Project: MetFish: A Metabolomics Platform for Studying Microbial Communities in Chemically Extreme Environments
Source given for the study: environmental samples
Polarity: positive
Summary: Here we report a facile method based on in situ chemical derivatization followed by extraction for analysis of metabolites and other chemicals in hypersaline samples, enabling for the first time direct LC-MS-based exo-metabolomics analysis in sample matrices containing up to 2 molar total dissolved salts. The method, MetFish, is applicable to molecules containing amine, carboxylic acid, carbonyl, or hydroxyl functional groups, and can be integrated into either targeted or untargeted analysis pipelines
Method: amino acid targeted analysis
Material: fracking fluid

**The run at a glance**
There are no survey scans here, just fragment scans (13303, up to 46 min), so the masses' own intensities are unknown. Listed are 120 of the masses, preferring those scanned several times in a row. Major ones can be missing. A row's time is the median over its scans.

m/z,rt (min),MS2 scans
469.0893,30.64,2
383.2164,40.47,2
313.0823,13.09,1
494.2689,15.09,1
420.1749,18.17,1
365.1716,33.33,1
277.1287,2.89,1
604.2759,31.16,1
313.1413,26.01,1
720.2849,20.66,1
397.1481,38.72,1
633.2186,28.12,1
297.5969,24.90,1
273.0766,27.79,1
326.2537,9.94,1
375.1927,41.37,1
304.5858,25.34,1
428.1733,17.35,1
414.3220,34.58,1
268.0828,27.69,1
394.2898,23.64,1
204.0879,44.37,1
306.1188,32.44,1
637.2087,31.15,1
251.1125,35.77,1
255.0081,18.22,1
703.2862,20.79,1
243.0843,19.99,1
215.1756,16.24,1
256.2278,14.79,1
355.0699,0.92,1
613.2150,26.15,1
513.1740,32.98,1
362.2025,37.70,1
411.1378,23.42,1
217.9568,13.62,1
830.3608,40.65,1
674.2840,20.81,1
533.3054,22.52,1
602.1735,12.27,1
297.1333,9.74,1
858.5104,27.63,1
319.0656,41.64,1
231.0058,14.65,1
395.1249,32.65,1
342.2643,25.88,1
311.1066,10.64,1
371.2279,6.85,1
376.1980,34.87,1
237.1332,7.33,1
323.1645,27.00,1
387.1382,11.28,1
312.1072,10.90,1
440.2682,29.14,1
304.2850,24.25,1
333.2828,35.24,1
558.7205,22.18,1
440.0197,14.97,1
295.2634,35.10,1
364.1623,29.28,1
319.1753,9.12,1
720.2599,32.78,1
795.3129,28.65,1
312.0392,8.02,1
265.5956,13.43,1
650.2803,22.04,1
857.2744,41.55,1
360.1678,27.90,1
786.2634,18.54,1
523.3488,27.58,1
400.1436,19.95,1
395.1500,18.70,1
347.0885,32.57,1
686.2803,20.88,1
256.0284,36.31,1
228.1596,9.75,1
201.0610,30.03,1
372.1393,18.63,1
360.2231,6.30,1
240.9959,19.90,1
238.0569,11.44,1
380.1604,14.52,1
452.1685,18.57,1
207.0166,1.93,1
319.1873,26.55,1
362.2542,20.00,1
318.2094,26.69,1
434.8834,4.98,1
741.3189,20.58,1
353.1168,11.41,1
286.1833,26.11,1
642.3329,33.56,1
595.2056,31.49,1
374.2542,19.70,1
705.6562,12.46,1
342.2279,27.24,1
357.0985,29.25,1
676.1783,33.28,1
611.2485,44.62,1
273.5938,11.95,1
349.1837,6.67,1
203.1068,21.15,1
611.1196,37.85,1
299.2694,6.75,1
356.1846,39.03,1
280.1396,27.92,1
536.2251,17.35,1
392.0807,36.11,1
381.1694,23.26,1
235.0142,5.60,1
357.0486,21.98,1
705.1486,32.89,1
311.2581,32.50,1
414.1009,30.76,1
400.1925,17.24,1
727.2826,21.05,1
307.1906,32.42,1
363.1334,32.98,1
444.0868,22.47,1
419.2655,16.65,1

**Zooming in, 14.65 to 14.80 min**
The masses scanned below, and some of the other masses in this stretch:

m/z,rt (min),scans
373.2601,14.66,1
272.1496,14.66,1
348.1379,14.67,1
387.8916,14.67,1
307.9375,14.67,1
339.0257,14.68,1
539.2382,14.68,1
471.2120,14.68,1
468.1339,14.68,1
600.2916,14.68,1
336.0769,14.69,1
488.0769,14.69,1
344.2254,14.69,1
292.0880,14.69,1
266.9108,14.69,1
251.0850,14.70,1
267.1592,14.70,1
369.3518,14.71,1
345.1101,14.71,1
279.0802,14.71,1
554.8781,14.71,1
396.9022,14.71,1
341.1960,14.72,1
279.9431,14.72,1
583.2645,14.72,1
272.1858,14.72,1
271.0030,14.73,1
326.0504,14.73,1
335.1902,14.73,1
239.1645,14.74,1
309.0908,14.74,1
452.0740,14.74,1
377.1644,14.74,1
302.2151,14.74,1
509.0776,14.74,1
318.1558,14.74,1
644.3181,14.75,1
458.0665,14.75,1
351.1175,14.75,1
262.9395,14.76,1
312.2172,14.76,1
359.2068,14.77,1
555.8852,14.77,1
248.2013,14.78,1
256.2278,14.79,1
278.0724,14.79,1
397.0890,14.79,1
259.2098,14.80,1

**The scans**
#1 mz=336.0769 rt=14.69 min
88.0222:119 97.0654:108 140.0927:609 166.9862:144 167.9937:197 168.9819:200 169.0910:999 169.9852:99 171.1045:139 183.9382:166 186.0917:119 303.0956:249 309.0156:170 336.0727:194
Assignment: By mass alone: 97.0654 C6H9O+. Formula: undetermined. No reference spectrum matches.

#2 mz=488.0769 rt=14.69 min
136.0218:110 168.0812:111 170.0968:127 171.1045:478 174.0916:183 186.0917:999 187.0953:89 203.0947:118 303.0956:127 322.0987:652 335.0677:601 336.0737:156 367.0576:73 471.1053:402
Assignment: Candidate ion formulas, none certain: C21H18N3O9S+ 0.30. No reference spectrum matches.

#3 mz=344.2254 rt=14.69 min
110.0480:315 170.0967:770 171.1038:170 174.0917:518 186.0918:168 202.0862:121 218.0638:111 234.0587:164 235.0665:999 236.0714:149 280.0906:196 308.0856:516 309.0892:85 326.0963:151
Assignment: Formula: undetermined. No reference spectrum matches.

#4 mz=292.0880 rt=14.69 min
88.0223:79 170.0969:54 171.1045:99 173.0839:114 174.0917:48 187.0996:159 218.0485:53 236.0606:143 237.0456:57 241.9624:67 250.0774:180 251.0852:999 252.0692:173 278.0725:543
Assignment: Precursor loses C2H2O to 250.0774. Formula: undetermined. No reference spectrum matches.

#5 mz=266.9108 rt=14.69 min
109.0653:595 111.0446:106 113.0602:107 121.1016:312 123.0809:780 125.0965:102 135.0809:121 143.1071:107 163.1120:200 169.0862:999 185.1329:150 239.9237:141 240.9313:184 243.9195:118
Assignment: Formula: undetermined. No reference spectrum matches.

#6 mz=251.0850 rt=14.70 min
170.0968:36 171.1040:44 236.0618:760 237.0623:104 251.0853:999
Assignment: [M+H]+ of C12H14N2O2S, probably Dansylamide, CN(C)c1cccc2c(S(N)(=O)=O)cccc12. Estimated probability 0.78. Class: Naphthalenes.
Peak assignments:
- 251.0853 C12H15N2O2S+ precursor
- 236.0618 C11H12N2O2S+•
Candidates for C12H14N2O2S [M+H]+, with the chance of each:
- 78% Dansylamide, CN(C)c1cccc2c(S(N)(=O)=O)cccc12
- 22% none of these

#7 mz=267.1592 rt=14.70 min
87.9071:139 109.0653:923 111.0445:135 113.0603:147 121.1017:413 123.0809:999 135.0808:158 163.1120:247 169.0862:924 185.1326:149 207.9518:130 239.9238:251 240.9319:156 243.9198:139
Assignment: Ion formula C15H23O4+; adduct and structure open. Estimated probability 1.00.
Peak assignments:
- 185.1326 C14H17+
- 169.0862 C9H13O3+
- 163.1120 C11H15O+
- 135.0808 C9H11O+
- 123.0809 C8H11O+
- 121.1017 C9H13+
- 113.0603 C6H9O2+
- 111.0445 C6H7O2+
- 109.0653 C7H9O+

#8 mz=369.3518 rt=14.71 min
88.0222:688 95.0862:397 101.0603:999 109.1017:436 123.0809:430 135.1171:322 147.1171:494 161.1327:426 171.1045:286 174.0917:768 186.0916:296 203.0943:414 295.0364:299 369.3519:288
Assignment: Ion formula probably C27H45+. Much of the strong signal is not assigned to this ion.

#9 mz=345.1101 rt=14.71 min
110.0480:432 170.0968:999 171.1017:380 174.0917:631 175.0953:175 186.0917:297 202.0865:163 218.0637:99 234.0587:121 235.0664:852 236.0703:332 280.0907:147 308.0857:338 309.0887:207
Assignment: Likely formula C17H17N3O3S ([M+H]+, ion C17H18N3O3S+). What was isolated is the M+1 isotope of that ion. Estimated probability 0.79.

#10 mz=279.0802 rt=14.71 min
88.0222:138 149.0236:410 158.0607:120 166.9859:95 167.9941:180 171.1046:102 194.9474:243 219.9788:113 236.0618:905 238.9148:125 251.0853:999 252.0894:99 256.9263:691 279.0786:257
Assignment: Precursor loses CO to 251.0853. Formula: undetermined. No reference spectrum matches.

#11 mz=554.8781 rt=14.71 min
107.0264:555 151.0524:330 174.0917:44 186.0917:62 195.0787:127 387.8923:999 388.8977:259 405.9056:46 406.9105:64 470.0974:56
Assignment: Candidate ion formulas, none certain: C11H14BrClKO16+ 0.73. If right, neutral C11H14BrClO16, [M+K]+. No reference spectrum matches.

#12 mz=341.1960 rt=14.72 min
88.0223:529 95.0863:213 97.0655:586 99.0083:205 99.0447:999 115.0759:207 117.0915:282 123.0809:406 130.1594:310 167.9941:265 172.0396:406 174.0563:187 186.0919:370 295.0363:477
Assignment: Ion formula probably C18H29O6+. Estimated probability 0.54.
Peak assignments:
- 123.0809 C8H11O+
- 117.0915 C6H13O2+
- 115.0759 C6H11O2+
- 99.0447 C5H7O2+
- 99.0083 C4H3O3+
- 97.0655 C6H9O+
- 95.0863 C7H11+

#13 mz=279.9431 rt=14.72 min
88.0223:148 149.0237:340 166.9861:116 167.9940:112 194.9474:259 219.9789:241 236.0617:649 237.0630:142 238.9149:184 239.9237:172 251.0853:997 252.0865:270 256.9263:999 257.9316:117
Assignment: Formula: undetermined. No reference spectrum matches.

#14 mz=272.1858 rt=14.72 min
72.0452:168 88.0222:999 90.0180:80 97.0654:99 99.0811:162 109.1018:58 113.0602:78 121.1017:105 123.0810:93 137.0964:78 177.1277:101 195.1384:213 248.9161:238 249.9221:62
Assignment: Likely formula C14H22O4 ([M+NH4]+, ion C14H26NO4+). Much of the strong signal is not assigned to this ion.

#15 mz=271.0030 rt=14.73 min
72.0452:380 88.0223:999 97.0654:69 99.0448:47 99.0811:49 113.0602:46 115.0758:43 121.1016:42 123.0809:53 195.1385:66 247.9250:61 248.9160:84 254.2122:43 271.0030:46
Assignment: Formula: undetermined. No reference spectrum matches.

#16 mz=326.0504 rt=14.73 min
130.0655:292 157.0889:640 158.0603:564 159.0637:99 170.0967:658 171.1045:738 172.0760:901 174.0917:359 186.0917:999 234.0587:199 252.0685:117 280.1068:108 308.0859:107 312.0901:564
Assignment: By mass alone: 130.0655 C9H8N+. Possible markers: 130.0655 (indole methylene). Candidate ion formulas, none certain: C13H17BrN3O2+ 0.17. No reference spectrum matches.

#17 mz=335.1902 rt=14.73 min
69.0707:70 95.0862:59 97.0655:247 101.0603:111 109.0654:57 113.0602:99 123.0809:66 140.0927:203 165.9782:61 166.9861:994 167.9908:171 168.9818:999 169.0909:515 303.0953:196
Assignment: By mass alone: 123.0809 C8H11O+, 113.0602 C6H9O2+, 109.0654 C7H9O+, 101.0603 C5H9O2+, 97.0655 C6H9O+, 95.0862 C7H11+, 69.0707 C5H9+. Formula: undetermined. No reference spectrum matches.

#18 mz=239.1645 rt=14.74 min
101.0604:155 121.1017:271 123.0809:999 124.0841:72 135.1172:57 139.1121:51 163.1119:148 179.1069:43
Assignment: Ion formula C14H23O3+; adduct and structure open. Estimated probability 0.97.
Peak assignments:
- 179.1069 C11H15O2+
- 163.1119 C11H15O+
- 139.1121 C9H15O+
- 135.1172 C10H15+
- 123.0809 C8H11O+
- 121.1017 C9H13+
- 101.0604 C5H9O2+

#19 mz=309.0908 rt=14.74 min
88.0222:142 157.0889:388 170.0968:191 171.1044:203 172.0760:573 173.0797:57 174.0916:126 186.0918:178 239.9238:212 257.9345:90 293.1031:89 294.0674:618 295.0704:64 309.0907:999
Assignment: Tentatively CN(C)c1cccc2c(S(=O)(=O)NCC(=O)O)cccc12 (C14H16N2O4S, [M+H]+). Estimated probability 0.56.
Peak assignments:
- 309.0907 C14H17N2O4S+ precursor
- 294.0674 C13H14N2O4S+•
- 186.0918 C12H12NO+
- 172.0760 C11H10NO+
- 157.0889 C11H11N+•
- 88.0222 C3H6NS+
Candidates for C14H16N2O4S [M+H]+, with the chance of each:
- 56% CN(C)c1cccc2c(S(=O)(=O)NCC(=O)O)cccc12
- 44% none of these

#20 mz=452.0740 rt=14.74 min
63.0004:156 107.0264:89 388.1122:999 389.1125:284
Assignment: Formula: undetermined. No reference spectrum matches.

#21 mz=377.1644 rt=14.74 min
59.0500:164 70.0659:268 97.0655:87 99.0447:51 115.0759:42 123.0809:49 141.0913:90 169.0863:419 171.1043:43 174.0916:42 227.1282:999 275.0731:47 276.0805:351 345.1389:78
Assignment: By mass alone: 99.0447 C5H7O2+, 97.0655 C6H9O+, 70.0659 C4H8N+, 59.0500 C3H7O+. Possible markers: 70.0659 (proline immonium). Candidate ion formulas, none certain: C18H25N4O3S+ 0.35. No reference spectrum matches.

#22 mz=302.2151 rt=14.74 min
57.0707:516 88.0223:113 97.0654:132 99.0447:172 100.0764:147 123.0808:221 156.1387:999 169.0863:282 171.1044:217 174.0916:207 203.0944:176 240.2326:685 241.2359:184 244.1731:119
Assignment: Candidate ion formulas, none certain: C16H32NO2S+ 0.76. If right, neutral C16H31NO2S, [M+H]+. Assuming C16H32NO2S+: fragment formulas: 240.2326 C15H30NO+, 156.1387 C9H18NO+, 123.0808 C8H11O+, 100.0764 C5H10NO+, 99.0447 C5H7O2+, 97.0654 C6H9O+, 88.0223 C3H6NS+, 57.0707 C4H9+. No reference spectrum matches.

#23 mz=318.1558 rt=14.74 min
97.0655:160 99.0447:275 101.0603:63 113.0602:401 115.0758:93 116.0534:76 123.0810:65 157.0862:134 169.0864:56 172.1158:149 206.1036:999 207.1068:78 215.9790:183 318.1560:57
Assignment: By mass alone: 123.0810 C8H11O+, 115.0758 C6H11O2+, 113.0602 C6H9O2+, 101.0603 C5H9O2+, 99.0447 C5H7O2+, 97.0655 C6H9O+. Candidate ion formulas, none certain: C14H24NO7+ 0.30; C15H28NO2S2+ 0.08. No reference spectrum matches.

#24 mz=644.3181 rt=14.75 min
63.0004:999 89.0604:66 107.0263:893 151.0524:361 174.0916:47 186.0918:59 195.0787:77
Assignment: Ion formula probably C26H56Cl2NO12+. Estimated probability 0.57.
Peak assignments:
- 195.0787 C8H16ClO3+
- 186.0918 C12H12NO+
- 151.0524 C6H12ClO2+
- 107.0263 C4H8ClO+
- 89.0604 C4H9O2+
- 63.0004 C2H4Cl+
Candidates for C26H52Cl2O12 [M+NH4]+, with the chance of each:
- 20% ClCCOCCOCCOCCOCCOCCOCCOCCOCCOCCOCCOCCOCCCl
- 80% none of these

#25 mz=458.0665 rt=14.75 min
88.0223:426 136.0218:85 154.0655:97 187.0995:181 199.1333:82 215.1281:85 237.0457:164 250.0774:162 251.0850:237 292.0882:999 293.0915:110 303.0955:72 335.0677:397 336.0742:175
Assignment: Formula: undetermined. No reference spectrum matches.

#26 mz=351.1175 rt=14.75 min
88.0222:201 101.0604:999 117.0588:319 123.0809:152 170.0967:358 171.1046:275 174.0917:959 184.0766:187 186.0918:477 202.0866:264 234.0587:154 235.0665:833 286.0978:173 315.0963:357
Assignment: Precursor loses 2 H2O to 315.0963. Candidate ion formulas, none certain: C17H20FN2O3S+ 0.51. If right, neutral C17H19FN2O3S, [M+H]+. Assuming C17H20FN2O3S+: fragment formulas: 234.0587 C12H12NO2S+, 202.0866 C12H12NO2+, 186.0918 C12H12NO+, 184.0766 C12H10NO+, 123.0809 C8H11O+, 101.0604 C5H9O2+, 88.0222 C3H6NS+. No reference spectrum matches.

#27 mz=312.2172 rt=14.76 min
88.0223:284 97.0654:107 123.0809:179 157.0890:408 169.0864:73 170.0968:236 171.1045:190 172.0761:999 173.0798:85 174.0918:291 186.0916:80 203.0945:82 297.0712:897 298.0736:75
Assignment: Ion formula probably C17H30NO4+. The call may need more than this one scan.

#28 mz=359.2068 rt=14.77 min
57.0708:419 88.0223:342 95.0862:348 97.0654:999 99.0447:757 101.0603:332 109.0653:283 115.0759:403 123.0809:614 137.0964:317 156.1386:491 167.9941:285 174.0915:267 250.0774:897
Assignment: Ion formula C18H31O7+; adduct and structure open. Estimated probability 0.90.
Peak assignments:
- 137.0964 C9H13O+
- 123.0809 C8H11O+
- 115.0759 C6H11O2+
- 109.0653 C7H9O+
- 101.0603 C5H9O2+
- 99.0447 C5H7O2+
- 97.0654 C6H9O+
- 95.0862 C7H11+
- 57.0708 C4H9+

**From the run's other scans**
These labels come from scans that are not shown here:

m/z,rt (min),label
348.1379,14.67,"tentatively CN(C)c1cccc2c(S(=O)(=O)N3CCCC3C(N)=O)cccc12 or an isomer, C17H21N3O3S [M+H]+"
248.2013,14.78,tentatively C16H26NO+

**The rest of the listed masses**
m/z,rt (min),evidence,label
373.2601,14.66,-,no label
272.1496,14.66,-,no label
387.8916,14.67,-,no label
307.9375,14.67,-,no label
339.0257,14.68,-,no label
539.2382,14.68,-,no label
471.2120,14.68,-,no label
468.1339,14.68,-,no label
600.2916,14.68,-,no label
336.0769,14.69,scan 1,no label
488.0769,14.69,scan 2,no label
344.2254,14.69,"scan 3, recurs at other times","no label (perhaps background, or a peak's tail)"
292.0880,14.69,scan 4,no label
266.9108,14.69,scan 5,no label
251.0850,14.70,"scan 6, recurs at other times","likely Dansylamide, C12H14N2O2S [M+H]+ (perhaps background, or a peak's tail)"
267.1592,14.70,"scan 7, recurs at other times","C15H23O4+ (perhaps background, or a peak's tail)"
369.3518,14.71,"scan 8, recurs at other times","tentatively C27H45+ (the spectrum may be mixed) (perhaps background, or a peak's tail)"
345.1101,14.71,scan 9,perhaps an isotope peak of C17H18N3O3S+
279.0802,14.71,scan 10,no label
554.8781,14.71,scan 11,no label
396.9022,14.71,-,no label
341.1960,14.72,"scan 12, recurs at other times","tentatively C18H29O6+ (perhaps background, or a peak's tail)"
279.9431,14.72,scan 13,no label
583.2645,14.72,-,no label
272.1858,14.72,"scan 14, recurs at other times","probably C14H22O4 [M+NH4]+ (the spectrum may be mixed) (perhaps background, or a peak's tail)"
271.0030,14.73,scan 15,no label
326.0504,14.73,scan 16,no label
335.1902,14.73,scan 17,no label
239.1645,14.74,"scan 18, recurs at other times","C14H23O3+ (perhaps background, or a peak's tail)"
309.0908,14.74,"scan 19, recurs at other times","tentatively CN(C)c1cccc2c(S(=O)(=O)NCC(=O)O)cccc12, C14H16N2O4S [M+H]+ (perhaps background, or a peak's tail)"
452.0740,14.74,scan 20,no label
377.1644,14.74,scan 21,no label
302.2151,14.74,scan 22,no label
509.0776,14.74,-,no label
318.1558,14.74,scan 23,no label
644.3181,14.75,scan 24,tentatively C26H56Cl2NO12+
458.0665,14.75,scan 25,no label
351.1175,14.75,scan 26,no label
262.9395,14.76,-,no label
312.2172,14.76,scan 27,tentatively C17H30NO4+
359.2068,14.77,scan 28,C18H31O7+
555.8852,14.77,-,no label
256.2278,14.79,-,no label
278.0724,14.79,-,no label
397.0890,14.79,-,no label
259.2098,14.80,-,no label